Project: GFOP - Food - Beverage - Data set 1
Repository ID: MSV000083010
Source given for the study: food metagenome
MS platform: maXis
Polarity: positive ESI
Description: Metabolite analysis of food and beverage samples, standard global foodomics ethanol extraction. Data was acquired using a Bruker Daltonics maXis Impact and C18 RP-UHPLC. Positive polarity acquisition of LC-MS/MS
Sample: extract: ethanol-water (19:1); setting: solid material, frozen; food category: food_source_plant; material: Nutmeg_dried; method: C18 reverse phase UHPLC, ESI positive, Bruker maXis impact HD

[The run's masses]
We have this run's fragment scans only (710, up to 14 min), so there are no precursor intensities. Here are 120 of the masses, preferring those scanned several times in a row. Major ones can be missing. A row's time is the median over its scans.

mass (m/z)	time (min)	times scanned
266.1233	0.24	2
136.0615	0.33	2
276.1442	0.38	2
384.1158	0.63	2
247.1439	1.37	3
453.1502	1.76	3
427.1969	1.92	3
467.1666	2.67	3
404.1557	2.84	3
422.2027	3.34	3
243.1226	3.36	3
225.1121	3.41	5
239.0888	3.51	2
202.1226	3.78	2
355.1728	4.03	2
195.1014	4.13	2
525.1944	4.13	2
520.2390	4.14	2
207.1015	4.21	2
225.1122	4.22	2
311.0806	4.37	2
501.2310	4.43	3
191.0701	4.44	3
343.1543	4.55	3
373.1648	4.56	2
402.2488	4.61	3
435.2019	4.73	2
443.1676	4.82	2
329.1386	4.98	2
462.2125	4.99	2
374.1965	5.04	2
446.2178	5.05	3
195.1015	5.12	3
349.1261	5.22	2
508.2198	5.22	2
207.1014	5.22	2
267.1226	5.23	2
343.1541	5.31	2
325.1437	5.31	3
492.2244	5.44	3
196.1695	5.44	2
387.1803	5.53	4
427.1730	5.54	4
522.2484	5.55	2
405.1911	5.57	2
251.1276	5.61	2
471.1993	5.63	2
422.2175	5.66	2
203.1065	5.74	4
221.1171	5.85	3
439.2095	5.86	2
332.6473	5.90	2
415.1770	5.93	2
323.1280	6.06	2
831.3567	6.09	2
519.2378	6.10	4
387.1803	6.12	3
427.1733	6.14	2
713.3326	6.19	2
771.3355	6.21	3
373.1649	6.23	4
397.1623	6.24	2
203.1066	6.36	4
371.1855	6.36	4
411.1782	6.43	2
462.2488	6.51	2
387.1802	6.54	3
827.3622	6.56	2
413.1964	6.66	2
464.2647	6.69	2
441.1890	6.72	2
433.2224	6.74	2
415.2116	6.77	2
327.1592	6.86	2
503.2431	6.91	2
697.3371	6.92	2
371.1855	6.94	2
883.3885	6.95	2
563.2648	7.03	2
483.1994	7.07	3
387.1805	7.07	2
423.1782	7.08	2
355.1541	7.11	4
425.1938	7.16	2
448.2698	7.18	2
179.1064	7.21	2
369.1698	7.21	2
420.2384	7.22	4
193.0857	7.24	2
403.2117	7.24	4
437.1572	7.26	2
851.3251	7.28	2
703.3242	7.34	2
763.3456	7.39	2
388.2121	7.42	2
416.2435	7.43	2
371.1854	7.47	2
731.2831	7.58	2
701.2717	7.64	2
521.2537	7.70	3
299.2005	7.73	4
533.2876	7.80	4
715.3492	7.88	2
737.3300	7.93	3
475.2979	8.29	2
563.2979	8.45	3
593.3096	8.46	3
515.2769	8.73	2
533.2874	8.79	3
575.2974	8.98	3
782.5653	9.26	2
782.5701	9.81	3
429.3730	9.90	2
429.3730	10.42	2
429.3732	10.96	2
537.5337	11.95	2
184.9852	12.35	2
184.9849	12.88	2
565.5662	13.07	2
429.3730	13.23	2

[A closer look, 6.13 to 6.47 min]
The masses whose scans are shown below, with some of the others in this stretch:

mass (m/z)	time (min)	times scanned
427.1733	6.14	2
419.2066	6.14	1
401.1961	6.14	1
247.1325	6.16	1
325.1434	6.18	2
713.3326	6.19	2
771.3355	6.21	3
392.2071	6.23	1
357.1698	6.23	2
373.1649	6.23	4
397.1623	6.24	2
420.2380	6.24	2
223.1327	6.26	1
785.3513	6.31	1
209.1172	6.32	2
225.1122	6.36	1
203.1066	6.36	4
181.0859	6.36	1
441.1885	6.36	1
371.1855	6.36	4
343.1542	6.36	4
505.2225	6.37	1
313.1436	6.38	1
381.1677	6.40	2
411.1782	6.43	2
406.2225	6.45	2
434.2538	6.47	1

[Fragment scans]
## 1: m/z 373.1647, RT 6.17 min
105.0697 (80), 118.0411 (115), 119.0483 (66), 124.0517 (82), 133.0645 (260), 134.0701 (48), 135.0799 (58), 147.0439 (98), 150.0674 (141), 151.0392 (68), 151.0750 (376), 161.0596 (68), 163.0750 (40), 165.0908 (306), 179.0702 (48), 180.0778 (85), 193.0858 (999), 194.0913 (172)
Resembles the [M+H-H2O]+ spectrum of 2-(4-Allyl-2,6-dimethoxyphenoxy)-1-(3,4,5-trimethoxyphenyl)-1-propanol (C=CCc1cc(OC)c(OC(C)C(O)c2cc(OC)c(OC)c(OC)c2)c(OC)c1, m/z 401.1959); the precursor differs by -C2H4. That gives C21H25O6+. The scaffold is a hypothesis.
Assigned peaks: 105.0697: C8H9+; 118.0411: C8H6O+•; 119.0483: C8H7O+; 133.0645: C9H9O+; 135.0799: C9H11O+; 150.0674: C9H10O2+•; 151.0750: C9H11O2+; 161.0596: C10H9O2+; 163.0750: C10H11O2+; 165.0908: C10H13O2+; 179.0702: C10H11O3+; 193.0858: C11H13O3+

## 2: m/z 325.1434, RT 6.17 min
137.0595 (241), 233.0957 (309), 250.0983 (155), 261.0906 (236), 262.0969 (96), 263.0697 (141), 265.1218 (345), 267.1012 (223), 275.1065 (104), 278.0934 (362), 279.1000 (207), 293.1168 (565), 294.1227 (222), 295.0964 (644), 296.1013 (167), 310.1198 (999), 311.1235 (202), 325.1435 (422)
The ion is C20H21O4+. (p = 0.99).
Assigned peaks: 137.0595: C8H9O2+; 233.0957: C17H13O+ (loss of C3H8O3); 250.0983: C17H14O2+•; 261.0906: C18H13O2+; 263.0697: C17H11O3+; 265.1218: C18H17O2+ (loss of C2H4O2); 267.1012: C17H15O3+ (loss of C3H6O); 275.1065: C19H15O2+; 278.0934: C18H14O3+•; 293.1168: C19H17O3+ (loss of CH4O); 295.0964: C18H15O4+ (loss of C2H6); 310.1198: C19H18O4+•; 325.1435: precursor

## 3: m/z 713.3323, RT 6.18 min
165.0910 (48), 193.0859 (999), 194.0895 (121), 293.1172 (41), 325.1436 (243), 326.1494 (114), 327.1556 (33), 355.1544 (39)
Tentative composition C42H49O10+. (p = 0.76).
Assigned peaks: 165.0910: C10H13O2+; 193.0859: C11H13O3+; 293.1172: C19H17O3+; 325.1436: C20H21O4+

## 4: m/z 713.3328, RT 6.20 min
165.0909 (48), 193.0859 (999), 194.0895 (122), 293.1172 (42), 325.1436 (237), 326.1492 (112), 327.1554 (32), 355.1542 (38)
Tentative composition C42H49O10+. (p = 0.76).
Assigned peaks: 165.0909: C10H13O2+; 193.0859: C11H13O3+; 293.1172: C19H17O3+; 325.1436: C20H21O4+

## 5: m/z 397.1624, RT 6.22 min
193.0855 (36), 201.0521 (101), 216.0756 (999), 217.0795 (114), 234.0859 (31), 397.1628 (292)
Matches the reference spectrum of 4-[2-(2,6-dimethoxy-4-prop-2-enylphenoxy)-1-hydroxypropyl]-2-methoxyphenol. Formula C21H26O6, ion [M+Na]+, structure c1(OC)cc(CC=C)cc(OC)c1OC(C)C(O)c1ccc(O)c(OC)c1. (Lignans, neolignans and related compounds).
Assigned peaks: 201.0521: C10H10NaO3+; 216.0756: C11H13NaO3+•; 397.1628: precursor

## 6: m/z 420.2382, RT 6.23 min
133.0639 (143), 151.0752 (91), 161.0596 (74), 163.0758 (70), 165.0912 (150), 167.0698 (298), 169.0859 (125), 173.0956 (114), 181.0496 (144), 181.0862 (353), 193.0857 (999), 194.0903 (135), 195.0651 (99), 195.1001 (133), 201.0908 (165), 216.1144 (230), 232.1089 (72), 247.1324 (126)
Tentatively C=CCc1cc(OC)c(OC(C)C(OCC)c2ccc(O)c(OC)c2)c(OC)c1 or a related isomer (C23H30O6, [M+NH4]+). (p = 0.50).
Assigned peaks: 133.0639: C9H9O+; 151.0752: C9H11O2+; 161.0596: C10H9O2+; 163.0758: C10H11O2+; 165.0912: C10H13O2+; 167.0698: C9H11O3+; 169.0859: C9H13O3+; 173.0956: C12H13O+; 181.0496: C9H9O4+; 181.0862: C10H13O3+; 193.0857: C11H13O3+; 195.0651: C10H11O4+; 201.0908: C13H13O2+; 216.1144: C14H16O2+•; 247.1324: C15H19O3+
Chance of each structure for C23H30O6 [M+NH4]+: C=CCc1cc(OC)c(OC(C)C(OCC)c2ccc(O)c(OC)c2)c(OC)c1: 0.10; something else: 0.90

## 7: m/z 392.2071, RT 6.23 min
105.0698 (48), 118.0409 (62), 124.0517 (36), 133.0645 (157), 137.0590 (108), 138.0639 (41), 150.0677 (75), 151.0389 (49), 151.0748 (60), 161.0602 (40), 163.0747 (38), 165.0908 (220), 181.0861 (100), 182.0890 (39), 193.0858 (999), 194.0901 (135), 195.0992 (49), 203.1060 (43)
Elutes with scan 5, and together they fit one molecule, C21H26O6, as [M+Na]+ there and [M+NH4]+ here. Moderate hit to 4-[2-(2,6-dimethoxy-4-prop-2-enylphenoxy)-1-hydroxypropyl]-2-methoxyphenol, C=CCc1cc(OC)c(OC(C)C(O)c2ccc(O)c(OC)c2)c(OC)c1; C21H26O6 as [M+NH4]+. The formula is firmer than the structure.
Assigned peaks: 105.0698: C8H9+; 133.0645: C9H9O+; 137.0590: C8H9O2+; 151.0748: C9H11O2+; 161.0602: C10H9O2+; 163.0747: C10H11O2+; 165.0908: C10H13O2+; 181.0861: C10H13O3+; 193.0858: C11H13O3+

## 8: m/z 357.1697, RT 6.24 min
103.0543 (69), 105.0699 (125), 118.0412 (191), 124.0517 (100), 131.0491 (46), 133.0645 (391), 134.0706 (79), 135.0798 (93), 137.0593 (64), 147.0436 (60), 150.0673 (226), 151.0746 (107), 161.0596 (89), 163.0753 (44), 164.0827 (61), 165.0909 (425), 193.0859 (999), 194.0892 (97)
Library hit: 4-[2-(2,6-dimethoxy-4-prop-2-enylphenoxy)-1-hydroxypropyl]-2-methoxyphenol; C21H26O6; [M+H-H2O]+; C=CCc1cc(OC)c(OC(C)C(O)c2ccc(O)c(OC)c2)c(OC)c1.
Assigned peaks: 103.0543: C8H7+; 105.0699: C8H9+; 118.0412: C8H6O+•; 131.0491: C9H7O+; 133.0645: C9H9O+; 135.0798: C9H11O+; 137.0593: C8H9O2+; 147.0436: C9H7O2+; 150.0673: C9H10O2+•; 151.0746: C9H11O2+; 161.0596: C10H9O2+; 163.0753: C10H11O2+; 165.0909: C10H13O2+; 193.0859: C11H13O3+ (*Oc1c(OC)cc(CC=C)cc1OC)

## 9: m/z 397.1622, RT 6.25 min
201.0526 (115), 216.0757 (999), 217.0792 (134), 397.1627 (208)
4-[2-(2,6-dimethoxy-4-prop-2-enylphenoxy)-1-hydroxypropyl]-2-methoxyphenol, C21H26O6, [M+Na]+, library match (level 2). SMILES C=CCc1cc(OC)c(OC(C)C(O)c2ccc(O)c(OC)c2)c(OC)c1. (Lignans, neolignans and related compounds).
Assigned peaks: 201.0526: C10H10NaO3+; 216.0757: C11H13NaO3+•; 397.1627: precursor

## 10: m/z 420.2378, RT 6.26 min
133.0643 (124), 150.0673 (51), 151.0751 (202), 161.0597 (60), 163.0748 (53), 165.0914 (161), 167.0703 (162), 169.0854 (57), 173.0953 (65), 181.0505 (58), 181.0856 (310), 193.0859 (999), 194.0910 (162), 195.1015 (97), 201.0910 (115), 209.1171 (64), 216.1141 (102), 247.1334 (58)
Tentatively C=CCc1cc(OC)c(OC(C)C(OCC)c2ccc(O)c(OC)c2)c(OC)c1 or a related isomer (C23H30O6, [M+NH4]+). (p = 0.50).
Assigned peaks: 133.0643: C9H9O+; 151.0751: C9H11O2+; 161.0597: C10H9O2+; 163.0748: C10H11O2+; 165.0914: C10H13O2+; 167.0703: C9H11O3+; 169.0854: C9H13O3+; 173.0953: C12H13O+; 181.0856: C10H13O3+; 193.0859: C11H13O3+; 195.1015: C11H15O3+; 201.0910: C13H13O2+; 209.1171: C12H17O3+; 216.1141: C14H16O2+•; 247.1334: C15H19O3+
Chance of each structure for C23H30O6 [M+NH4]+: C=CCc1cc(OC)c(OC(C)C(OCC)c2ccc(O)c(OC)c2)c(OC)c1: 0.10; something else: 0.90

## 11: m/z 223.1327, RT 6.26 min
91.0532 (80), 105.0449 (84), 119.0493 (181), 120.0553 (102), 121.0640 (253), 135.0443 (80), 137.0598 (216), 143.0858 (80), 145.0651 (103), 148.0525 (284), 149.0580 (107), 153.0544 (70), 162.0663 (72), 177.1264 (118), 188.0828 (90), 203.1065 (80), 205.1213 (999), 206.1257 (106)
C13H19O3+; most likely C13H18O3 as [M+H]+. No structure assigned. (p = 0.91).
Assigned peaks: 91.0532: C7H7+; 119.0493: C8H7O+; 121.0640: C8H9O+; 135.0443: C8H7O2+ (loss of C5H12O); 137.0598: C8H9O2+ (loss of C5H10O); 143.0858: C11H11+; 145.0651: C10H9O+; 148.0525: C9H8O2+•; 153.0544: C8H9O3+ (loss of C5H10); 177.1264: C12H17O+ (loss of CH2O2); 205.1213: C13H17O2+ (loss of H2O)
Chance of each structure for C13H18O3 [M+H]+: 1-(2,6-dihydroxy-4-pentylphenyl)ethanone, CCCCCc1cc(O)c(C(C)=O)c(O)c1: 0.04; 2-hydroxy-3-methyl-5-(3-methylbutyl)benzoic acid, Cc1cc(CCC(C)C)cc(C(=O)O)c1O: 0.04; 1-(2,4-dihydroxy-3-pentylphenyl)ethanone, CCCCCc1c(O)ccc(C(C)=O)c1O: 0.03; something else: 0.89

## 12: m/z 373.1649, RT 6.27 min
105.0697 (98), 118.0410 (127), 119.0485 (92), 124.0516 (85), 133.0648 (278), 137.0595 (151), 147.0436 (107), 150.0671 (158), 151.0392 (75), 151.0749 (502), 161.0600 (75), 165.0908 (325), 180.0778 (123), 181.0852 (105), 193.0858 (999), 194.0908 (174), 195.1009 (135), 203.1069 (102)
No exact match. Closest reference: 2-(4-Allyl-2,6-dimethoxyphenoxy)-1-(3,4,5-trimethoxyphenyl)-1-propanol, C=CCc1cc(OC)c(OC(C)C(O)c2cc(OC)c(OC)c(OC)c2)c(OC)c1 ([M+H-H2O]+ 401.1959), shifted by -28.0313 (-C2H4). That gives C21H25O6+. Treat the relationship as a lead only.
Assigned peaks: 105.0697: C8H9+; 118.0410: C8H6O+•; 119.0485: C8H7O+; 133.0648: C9H9O+; 137.0595: C8H9O2+; 150.0671: C9H10O2+•; 151.0749: C9H11O2+; 161.0600: C10H9O2+; 165.0908: C10H13O2+; 180.0778: C10H12O3+•; 181.0852: C10H13O3+; 193.0858: C11H13O3+; 195.1009: C11H15O3+

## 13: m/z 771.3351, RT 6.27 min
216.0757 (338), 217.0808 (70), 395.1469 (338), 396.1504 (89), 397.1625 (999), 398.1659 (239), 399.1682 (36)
Elutes with scan 5, and together they fit one molecule, C21H26O6, as [M+Na]+ there and [2M+Na]+ here. That would make the ion C42H52NaO12+.
Assigned peaks: 216.0757: C11H13NaO3+•

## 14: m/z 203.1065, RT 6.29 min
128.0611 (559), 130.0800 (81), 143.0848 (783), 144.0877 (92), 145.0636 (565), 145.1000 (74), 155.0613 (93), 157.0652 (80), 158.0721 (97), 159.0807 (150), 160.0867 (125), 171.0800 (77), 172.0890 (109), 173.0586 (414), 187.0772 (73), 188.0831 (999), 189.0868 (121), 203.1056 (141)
The ion is C13H15O2+. A better scan would help confirm this. (p = 0.98).
Assigned peaks: 128.0611: C10H8+•; 143.0848: C11H11+ (loss of C2H4O2); 157.0652: C11H9O+ (loss of C2H6O); 159.0807: C11H11O+ (loss of C2H4O); 171.0800: C12H11O+ (loss of CH4O); 172.0890: C12H12O+•; 173.0586: C11H9O2+ (loss of C2H6); 188.0831: C12H12O2+•; 203.1056: precursor
Chance of each structure for C13H14O2 [M+H]+: C=CCc1cc(OC)c2oc(C)cc2c1 (in silico): 0.11; 7-methoxy-2-methyl-3-prop-2-enyl-1-benzofuran, C=CCc1c(C)oc2c(OC)cccc12: 0.03; something else: 0.86

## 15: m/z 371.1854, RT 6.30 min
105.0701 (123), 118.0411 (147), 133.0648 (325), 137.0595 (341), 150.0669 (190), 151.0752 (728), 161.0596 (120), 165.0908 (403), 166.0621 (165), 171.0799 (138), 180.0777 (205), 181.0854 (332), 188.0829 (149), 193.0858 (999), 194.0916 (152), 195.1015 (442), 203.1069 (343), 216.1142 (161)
The ion is C22H27O5+. (p = 0.99).
Assigned peaks: 105.0701: C8H9+; 118.0411: C8H6O+•; 133.0648: C9H9O+; 137.0595: C8H9O2+; 150.0669: C9H10O2+•; 151.0752: C9H11O2+; 161.0596: C10H9O2+; 165.0908: C10H13O2+; 166.0621: C9H10O3+•; 171.0799: C12H11O+; 180.0777: C10H12O3+•; 181.0854: C10H13O3+; 188.0829: C12H12O2+•; 193.0858: C11H13O3+; 195.1015: C11H15O3+; 203.1069: C13H15O2+; 216.1142: C14H16O2+•

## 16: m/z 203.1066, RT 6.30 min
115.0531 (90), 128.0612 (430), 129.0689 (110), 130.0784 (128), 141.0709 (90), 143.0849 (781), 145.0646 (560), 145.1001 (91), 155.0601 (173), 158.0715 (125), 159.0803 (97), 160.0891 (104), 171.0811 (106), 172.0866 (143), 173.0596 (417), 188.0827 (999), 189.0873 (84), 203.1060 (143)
The ion is C13H15O2+. (p = 1.00). Likely class: Naphthalenes. Possibly formed in the source.
Assigned peaks: 128.0612: C10H8+•; 129.0689: C10H9+ (loss of C3H6O2); 130.0784: C10H10+•; 143.0849: C11H11+ (loss of C2H4O2); 145.0646: C10H9O+ (loss of C3H6O); 145.1001: C11H13+ (loss of C2H2O2); 158.0715: C11H10O+•; 159.0803: C11H11O+ (loss of C2H4O); 160.0891: C11H12O+•; 171.0811: C12H11O+ (loss of CH4O); 173.0596: C11H9O2+ (loss of C2H6); 188.0827: C12H12O2+•; 203.1060: precursor

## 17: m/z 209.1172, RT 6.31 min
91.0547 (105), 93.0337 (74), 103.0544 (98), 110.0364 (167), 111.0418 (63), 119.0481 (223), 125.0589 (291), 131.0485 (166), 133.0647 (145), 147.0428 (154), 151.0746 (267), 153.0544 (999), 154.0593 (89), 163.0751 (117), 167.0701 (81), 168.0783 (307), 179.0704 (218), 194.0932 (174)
C12H17O3+; most likely C12H16O3 as [M+H]+. No structure assigned. (p = 0.97). Likely class: Phenol ethers.
Assigned peaks: 91.0547: C7H7+; 93.0337: C6H5O+; 103.0544: C8H7+; 110.0364: C6H6O2+•; 119.0481: C8H7O+ (loss of C4H10O2); 125.0589: C7H9O2+ (loss of C5H8O); 131.0485: C9H7O+; 133.0647: C9H9O+ (loss of C3H8O2); 151.0746: C9H11O2+ (loss of C3H6O); 153.0544: C8H9O3+ (loss of C4H8); 163.0751: C10H11O2+ (loss of C2H6O); 167.0701: C9H11O3+ (loss of C3H6); 168.0783: C9H12O3+•; 179.0704: C10H11O3+ (loss of C2H6); 194.0932: C11H14O3+•
Chance of each structure for C12H16O3 [M+H]+: Elemicin, C=CCc1cc(OC)c(OC)c(OC)c1: 0.55; gamma-Asarone, C=CCc1cc(OC)c(OC)cc1OC: 0.20; something else: 0.25

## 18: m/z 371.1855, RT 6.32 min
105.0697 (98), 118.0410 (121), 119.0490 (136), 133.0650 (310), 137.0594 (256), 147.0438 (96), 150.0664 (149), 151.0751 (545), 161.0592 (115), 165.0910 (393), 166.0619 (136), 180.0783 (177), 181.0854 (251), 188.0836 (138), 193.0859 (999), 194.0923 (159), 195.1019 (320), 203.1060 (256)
The ion is C22H27O5+. (p = 0.99).
Assigned peaks: 105.0697: C8H9+; 118.0410: C8H6O+•; 119.0490: C8H7O+; 133.0650: C9H9O+; 137.0594: C8H9O2+; 147.0438: C9H7O2+; 150.0664: C9H10O2+•; 151.0751: C9H11O2+; 161.0592: C10H9O2+; 165.0910: C10H13O2+; 166.0619: C9H10O3+•; 180.0783: C10H12O3+•; 181.0854: C10H13O3+; 188.0836: C12H12O2+•; 193.0859: C11H13O3+; 195.1019: C11H15O3+; 203.1060: C13H15O2+
Chance of each structure for C22H28O6 [M+H-H2O]+: C=CCc1ccc(OC(C)C(O)c2cc(OC)c(OC)c(OC)c2)c(OC)c1: 0.10; C=CCc1cc(OC)c(OC(C)C(O)c2ccc(OC)c(OC)c2)c(OC)c1: 0.07; something else: 0.83

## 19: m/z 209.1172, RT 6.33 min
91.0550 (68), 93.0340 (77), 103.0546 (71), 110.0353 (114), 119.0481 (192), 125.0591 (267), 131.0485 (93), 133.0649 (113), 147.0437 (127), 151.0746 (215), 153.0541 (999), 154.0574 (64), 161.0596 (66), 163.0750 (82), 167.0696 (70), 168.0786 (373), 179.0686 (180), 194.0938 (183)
The ion is C12H17O3+. (p = 1.00).
Assigned peaks: 91.0550: C7H7+; 93.0340: C6H5O+; 103.0546: C8H7+; 110.0353: C6H6O2+•; 119.0481: C8H7O+ (loss of C4H10O2); 125.0591: C7H9O2+ (loss of C5H8O); 131.0485: C9H7O+; 133.0649: C9H9O+ (loss of C3H8O2); 147.0437: C9H7O2+; 151.0746: C9H11O2+ (loss of C3H6O); 153.0541: C8H9O3+ (loss of C4H8); 161.0596: C10H9O2+; 163.0750: C10H11O2+ (loss of C2H6O); 167.0696: C9H11O3+ (loss of C3H6); 168.0786: C9H12O3+•; 194.0938: C11H14O3+•

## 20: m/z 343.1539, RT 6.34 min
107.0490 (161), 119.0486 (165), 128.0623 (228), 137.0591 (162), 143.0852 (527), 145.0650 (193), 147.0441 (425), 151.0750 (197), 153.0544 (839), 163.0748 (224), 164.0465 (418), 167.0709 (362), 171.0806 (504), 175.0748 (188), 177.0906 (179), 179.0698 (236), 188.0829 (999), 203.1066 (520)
Tentatively Obovatifol, CC=Cc1cc(OC)c2c(c1)C(C)C(c1cc(O)c(O)c(OC)c1)O2 or a related isomer (C20H22O5, [M+H]+). (p = 0.51). Likely class: 2-arylbenzofuran flavonoids.
Assigned peaks: 107.0490: C7H7O+; 119.0486: C8H7O+; 128.0623: C10H8+•; 137.0591: C8H9O2+; 143.0852: C11H11+; 145.0650: C10H9O+; 147.0441: C9H7O2+; 151.0750: C9H11O2+; 153.0544: C8H9O3+; 163.0748: C10H11O2+; 164.0465: C9H8O3+•; 167.0709: C9H11O3+; 171.0806: C12H11O+; 175.0748: C11H11O2+; 177.0906: C11H13O2+; 179.0698: C10H11O3+; 188.0829: C12H12O2+•; 203.1066: C13H15O2+

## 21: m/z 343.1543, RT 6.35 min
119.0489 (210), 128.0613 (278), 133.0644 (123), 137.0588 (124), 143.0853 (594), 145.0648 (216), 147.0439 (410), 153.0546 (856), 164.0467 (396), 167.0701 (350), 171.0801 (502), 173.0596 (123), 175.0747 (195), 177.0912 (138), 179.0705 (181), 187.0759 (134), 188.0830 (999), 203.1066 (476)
Tentatively Obovatifol, CC=Cc1cc(OC)c2c(c1)C(C)C(c1cc(O)c(O)c(OC)c1)O2 or a related isomer (C20H22O5, [M+H]+). (p = 0.51). Likely class: 2-arylbenzofuran flavonoids.
Assigned peaks: 119.0489: C8H7O+; 128.0613: C10H8+•; 133.0644: C9H9O+; 137.0588: C8H9O2+; 143.0853: C11H11+; 145.0648: C10H9O+; 147.0439: C9H7O2+; 153.0546: C8H9O3+; 164.0467: C9H8O3+•; 167.0701: C9H11O3+; 171.0801: C12H11O+; 173.0596: C11H9O2+; 175.0747: C11H11O2+; 177.0912: C11H13O2+; 179.0705: C10H11O3+; 187.0759: C12H11O2+; 188.0830: C12H12O2+•; 203.1066: C13H15O2+

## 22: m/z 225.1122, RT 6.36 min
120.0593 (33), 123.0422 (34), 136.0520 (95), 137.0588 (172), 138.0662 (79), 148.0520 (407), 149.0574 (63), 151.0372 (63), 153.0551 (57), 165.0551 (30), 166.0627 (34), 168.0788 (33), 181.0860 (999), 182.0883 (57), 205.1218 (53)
[M+H]+ of C12H16O4; best candidate, uncertain: 3-(3,4,5-trimethoxyphenyl)propanal, COc1cc(CCC=O)cc(OC)c1OC. (p = 0.53). Likely class: Phenol ethers.
Assigned peaks: 137.0588: C8H9O2+ (loss of C4H8O2); 148.0520: C9H8O2+•; 153.0551: C8H9O3+ (loss of C4H8O); 181.0860: C10H13O3+ (loss of C2H4O)
Chance of each structure for C12H16O4 [M+H]+: 3-(3,4,5-trimethoxyphenyl)propanal, COc1cc(CCC=O)cc(OC)c1OC: 0.53; something else: 0.47

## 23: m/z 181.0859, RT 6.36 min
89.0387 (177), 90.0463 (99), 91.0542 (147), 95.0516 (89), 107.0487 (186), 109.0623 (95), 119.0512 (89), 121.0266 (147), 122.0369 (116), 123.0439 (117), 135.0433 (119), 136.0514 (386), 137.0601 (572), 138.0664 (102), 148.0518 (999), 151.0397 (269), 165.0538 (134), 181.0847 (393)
The ion is C10H13O3+. Possibly formed in the source. (p = 1.00).
Assigned peaks: 89.0387: C7H5+ (loss of C3H8O3); 91.0542: C7H7+ (loss of C3H6O3); 107.0487: C7H7O+ (loss of C3H6O2); 122.0369: C7H6O2+•; 123.0439: C7H7O2+ (loss of C3H6O); 135.0433: C8H7O2+ (loss of C2H6O); 136.0514: C8H8O2+•; 137.0601: C8H9O2+ (loss of C2H4O); 148.0518: C9H8O2+•; 151.0397: C8H7O3+ (loss of C2H6); 165.0538: C9H9O3+ (loss of CH4); 181.0847: precursor

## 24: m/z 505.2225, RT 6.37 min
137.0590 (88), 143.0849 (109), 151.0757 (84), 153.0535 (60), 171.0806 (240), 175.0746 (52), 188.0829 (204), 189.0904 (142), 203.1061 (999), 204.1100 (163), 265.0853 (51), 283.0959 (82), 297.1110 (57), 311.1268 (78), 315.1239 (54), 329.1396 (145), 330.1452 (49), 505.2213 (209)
Tentative composition C30H33O7+. (p = 0.79).
Assigned peaks: 137.0590: C8H9O2+; 143.0849: C11H11+; 151.0757: C9H11O2+; 153.0535: C8H9O3+; 171.0806: C12H11O+; 175.0746: C11H11O2+; 188.0829: C12H12O2+•; 189.0904: C12H13O2+; 203.1061: C13H15O2+; 265.0853: C17H13O3+; 283.0959: C17H15O4+; 297.1110: C18H17O4+; 311.1268: C19H19O4+; 505.2213: precursor

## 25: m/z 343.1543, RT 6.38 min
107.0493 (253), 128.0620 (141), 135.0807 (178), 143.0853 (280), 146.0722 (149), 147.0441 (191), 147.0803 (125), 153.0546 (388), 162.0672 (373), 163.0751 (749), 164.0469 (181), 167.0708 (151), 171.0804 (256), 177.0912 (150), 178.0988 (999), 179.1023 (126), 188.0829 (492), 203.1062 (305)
The ion is C20H23O5+. (p = 1.00). Likely class: 2-arylbenzofuran flavonoids.
Assigned peaks: 107.0493: C7H7O+; 128.0620: C10H8+•; 135.0807: C9H11O+; 143.0853: C11H11+; 146.0722: C10H10O+•; 147.0441: C9H7O2+; 147.0803: C10H11O+; 153.0546: C8H9O3+; 162.0672: C10H10O2+•; 163.0751: C10H11O2+; 164.0469: C9H8O3+•; 167.0708: C9H11O3+; 171.0804: C12H11O+; 177.0912: C11H13O2+; 178.0988: C11H14O2+•; 188.0829: C12H12O2+•; 203.1062: C13H15O2+

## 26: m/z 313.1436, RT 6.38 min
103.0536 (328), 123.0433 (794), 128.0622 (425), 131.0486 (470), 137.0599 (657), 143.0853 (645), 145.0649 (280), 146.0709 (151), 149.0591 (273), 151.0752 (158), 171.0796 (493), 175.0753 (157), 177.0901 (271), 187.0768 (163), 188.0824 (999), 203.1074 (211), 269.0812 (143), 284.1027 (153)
[M+H]+ of C19H20O4, probably CC=Cc1cc(OC)c2c(c1)C(C)C(c1ccc(O)c(O)c1)O2. (p = 0.73).
Assigned peaks: 103.0536: C8H7+; 123.0433: C7H7O2+; 128.0622: C10H8+•; 131.0486: C9H7O+; 137.0599: C8H9O2+; 143.0853: C11H11+; 145.0649: C10H9O+; 149.0591: C9H9O2+; 151.0752: C9H11O2+; 171.0796: C12H11O+; 175.0753: C11H11O2+; 177.0901: C11H13O2+; 188.0824: C12H12O2+•; 203.1074: C13H15O2+ (*C1Oc2c(OC)cc(C=CC)cc2C1C); 269.0812: C16H13O4+ (loss of C3H8)
Chance of each structure for C19H20O4 [M+H]+: CC=Cc1cc(OC)c2c(c1)C(C)C(c1ccc(O)c(O)c1)O2: 0.73; something else: 0.27

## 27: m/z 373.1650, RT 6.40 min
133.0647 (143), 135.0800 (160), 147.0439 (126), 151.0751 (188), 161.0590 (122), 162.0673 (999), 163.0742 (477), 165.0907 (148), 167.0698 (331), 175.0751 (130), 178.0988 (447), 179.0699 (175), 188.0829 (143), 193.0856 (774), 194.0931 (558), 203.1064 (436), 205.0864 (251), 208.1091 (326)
The ion is C21H25O6+. (p = 0.98).
Assigned peaks: 133.0647: C9H9O+; 135.0800: C9H11O+; 147.0439: C9H7O2+; 151.0751: C9H11O2+; 161.0590: C10H9O2+; 162.0673: C10H10O2+•; 163.0742: C10H11O2+; 165.0907: C10H13O2+; 167.0698: C9H11O3+; 175.0751: C11H11O2+; 178.0988: C11H14O2+•; 179.0699: C10H11O3+; 188.0829: C12H12O2+•; 193.0856: C11H13O3+; 194.0931: C11H14O3+•; 203.1064: C13H15O2+; 205.0864: C12H13O3+; 208.1091: C12H16O3+•

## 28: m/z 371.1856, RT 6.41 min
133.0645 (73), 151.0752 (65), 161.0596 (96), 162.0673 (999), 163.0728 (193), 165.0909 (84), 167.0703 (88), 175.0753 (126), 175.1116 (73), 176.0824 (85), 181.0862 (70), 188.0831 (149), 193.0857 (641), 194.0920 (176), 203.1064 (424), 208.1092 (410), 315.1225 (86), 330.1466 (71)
C22H27O5+; most likely C22H26O5 as [M+H]+. No structure assigned. (p = 0.92).
Assigned peaks: 133.0645: C9H9O+; 151.0752: C9H11O2+; 161.0596: C10H9O2+; 162.0673: C10H10O2+•; 165.0909: C10H13O2+; 167.0703: C9H11O3+; 175.0753: C11H11O2+; 175.1116: C12H15O+; 181.0862: C10H13O3+; 188.0831: C12H12O2+•; 193.0857: C11H13O3+; 203.1064: C13H15O2+; 208.1092: C12H16O3+•; 315.1225: C18H19O5+ (loss of C4H8)
Chance of each structure: C=CCc1ccc(OC(C)C(O)c2cc(OC)c(OC)c(OC)c2)c(OC)c1 as [M+H-H2O]+: 0.07; C=CCc1cc(OC)c2c(c1)C(C)C(c1cc(OC)c(OC)c(OC)c1)O2 as [M+H]+ (in silico): 0.06; C=CCc1cc2c(cc1OC)OC(c1cc(OC)c(OC)c(OC)c1)C2C as [M+H]+ (in silico): 0.05; something else: 0.82

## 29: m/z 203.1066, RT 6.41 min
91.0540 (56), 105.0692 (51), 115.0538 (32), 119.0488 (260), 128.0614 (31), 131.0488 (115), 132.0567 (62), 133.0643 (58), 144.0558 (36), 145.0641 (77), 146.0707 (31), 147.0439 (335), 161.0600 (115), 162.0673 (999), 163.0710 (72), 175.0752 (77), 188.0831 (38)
The ion is C13H15O2+. Possibly formed in the source. (p = 1.00).
Assigned peaks: 91.0540: C7H7+; 105.0692: C8H9+ (loss of C5H6O2); 119.0488: C8H7O+ (loss of C5H8O); 131.0488: C9H7O+ (loss of C4H8O); 133.0643: C9H9O+ (loss of C4H6O); 145.0641: C10H9O+ (loss of C3H6O); 147.0439: C9H7O2+ (loss of C4H8); 161.0600: C10H9O2+ (loss of C3H6); 162.0673: C10H10O2+•; 175.0752: C11H11O2+ (loss of C2H4)

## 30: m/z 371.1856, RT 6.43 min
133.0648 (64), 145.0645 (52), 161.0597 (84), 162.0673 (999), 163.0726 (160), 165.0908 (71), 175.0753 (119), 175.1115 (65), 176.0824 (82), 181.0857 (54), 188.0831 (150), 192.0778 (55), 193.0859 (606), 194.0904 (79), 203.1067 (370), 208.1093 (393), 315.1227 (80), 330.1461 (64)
The ion is C22H27O5+. (p = 0.99).
Assigned peaks: 133.0648: C9H9O+; 145.0645: C10H9O+; 161.0597: C10H9O2+; 162.0673: C10H10O2+•; 165.0908: C10H13O2+; 175.0753: C11H11O2+; 175.1115: C12H15O+; 181.0857: C10H13O3+; 188.0831: C12H12O2+•; 193.0859: C11H13O3+; 203.1067: C13H15O2+; 208.1093: C12H16O3+•; 315.1227: C18H19O5+ (loss of C4H8)

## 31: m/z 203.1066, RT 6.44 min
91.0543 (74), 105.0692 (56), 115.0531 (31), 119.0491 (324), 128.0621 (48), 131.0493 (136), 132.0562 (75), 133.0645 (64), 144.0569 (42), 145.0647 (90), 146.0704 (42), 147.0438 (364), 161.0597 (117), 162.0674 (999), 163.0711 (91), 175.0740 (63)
The ion is C13H15O2+. Possibly formed in the source. (p = 1.00).
Assigned peaks: 91.0543: C7H7+; 105.0692: C8H9+ (loss of C5H6O2); 119.0491: C8H7O+ (loss of C5H8O); 131.0493: C9H7O+ (loss of C4H8O); 133.0645: C9H9O+ (loss of C4H6O); 145.0647: C10H9O+ (loss of C3H6O); 147.0438: C9H7O2+ (loss of C4H8); 161.0597: C10H9O2+ (loss of C3H6); 162.0674: C10H10O2+•

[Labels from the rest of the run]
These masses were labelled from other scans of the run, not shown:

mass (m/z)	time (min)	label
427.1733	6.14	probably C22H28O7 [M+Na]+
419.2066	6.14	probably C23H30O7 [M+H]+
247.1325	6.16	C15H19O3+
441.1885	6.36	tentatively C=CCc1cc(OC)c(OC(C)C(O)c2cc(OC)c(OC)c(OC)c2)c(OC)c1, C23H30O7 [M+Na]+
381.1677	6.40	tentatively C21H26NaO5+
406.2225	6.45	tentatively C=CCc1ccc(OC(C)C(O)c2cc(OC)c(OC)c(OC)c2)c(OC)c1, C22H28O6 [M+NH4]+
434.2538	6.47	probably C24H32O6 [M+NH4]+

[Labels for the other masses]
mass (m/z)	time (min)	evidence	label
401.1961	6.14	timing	probably [M+H-H2O]+ of the molecule that gives 419.2066 (C23H30O7)
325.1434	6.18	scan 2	C20H21O4+
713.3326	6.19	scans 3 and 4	tentatively C42H49O10+
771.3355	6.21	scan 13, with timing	probably [2M+Na]+ of the molecule that gives 397.1623 (C21H26O6)
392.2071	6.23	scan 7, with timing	probably [M+NH4]+ of the molecule that gives 397.1623 (C21H26O6)
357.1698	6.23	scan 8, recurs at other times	putatively 4-[2-(2,6-dimethoxy-4-prop-2-enylphenoxy)-1-hydroxypropyl]-2-methoxyphenol, C21H26O6 [M+H-H2O]+ (perhaps background, or a peak's tail)
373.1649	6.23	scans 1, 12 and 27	C21H25O6+
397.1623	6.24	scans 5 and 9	putatively 4-[2-(2,6-dimethoxy-4-prop-2-enylphenoxy)-1-hydroxypropyl]-2-methoxyphenol, C21H26O6 [M+Na]+
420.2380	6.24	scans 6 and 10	tentatively C=CCc1cc(OC)c(OC(C)C(OCC)c2ccc(O)c(OC)c2)c(OC)c1 or an isomer, C23H30O6 [M+NH4]+
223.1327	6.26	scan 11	probably C13H18O3 [M+H]+
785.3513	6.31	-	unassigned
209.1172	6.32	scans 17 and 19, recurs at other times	probably C12H16O3 [M+H]+ (perhaps background, or a peak's tail)
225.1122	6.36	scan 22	tentatively 3-(3,4,5-trimethoxyphenyl)propanal, C12H16O4 [M+H]+
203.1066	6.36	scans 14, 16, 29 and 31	probably C13H15O2+
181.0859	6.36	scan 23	C10H13O3+
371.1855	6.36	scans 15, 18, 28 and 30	probably C22H26O5 [M+H]+
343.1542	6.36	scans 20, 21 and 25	tentatively Obovatifol or an isomer, C20H22O5 [M+H]+
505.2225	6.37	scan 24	tentatively C30H33O7+
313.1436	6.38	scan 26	likely CC=Cc1cc(OC)c2c(c1)C(C)C(c1ccc(O)c(O)c1)O2, C19H20O4 [M+H]+
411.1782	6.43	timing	probably [M+Na]+ of the molecule that gives 406.2225 (C22H28O6)

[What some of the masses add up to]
- At 6.14 min, 2 masses probably come from one molecule, C23H30O7: 419.2066 [M+H]+ and 401.1961 [M+H-H2O]+.
- At 6.24 min, 3 masses probably come from one molecule, putatively 4-[2-(2,6-dimethoxy-4-prop-2-enylphenoxy)-1-hydroxypropyl]-2-methoxyphenol (C21H26O6): 397.1623 [M+Na]+, 392.2071 [M+NH4]+ and 771.3355 [2M+Na]+.
- At 6.45 min, 2 masses probably come from one molecule, tentatively C=CCc1ccc(OC(C)C(O)c2cc(OC)c(OC)c(OC)c2)c(OC)c1 (C22H28O6): 406.2225 [M+NH4]+ and 411.1782 [M+Na]+.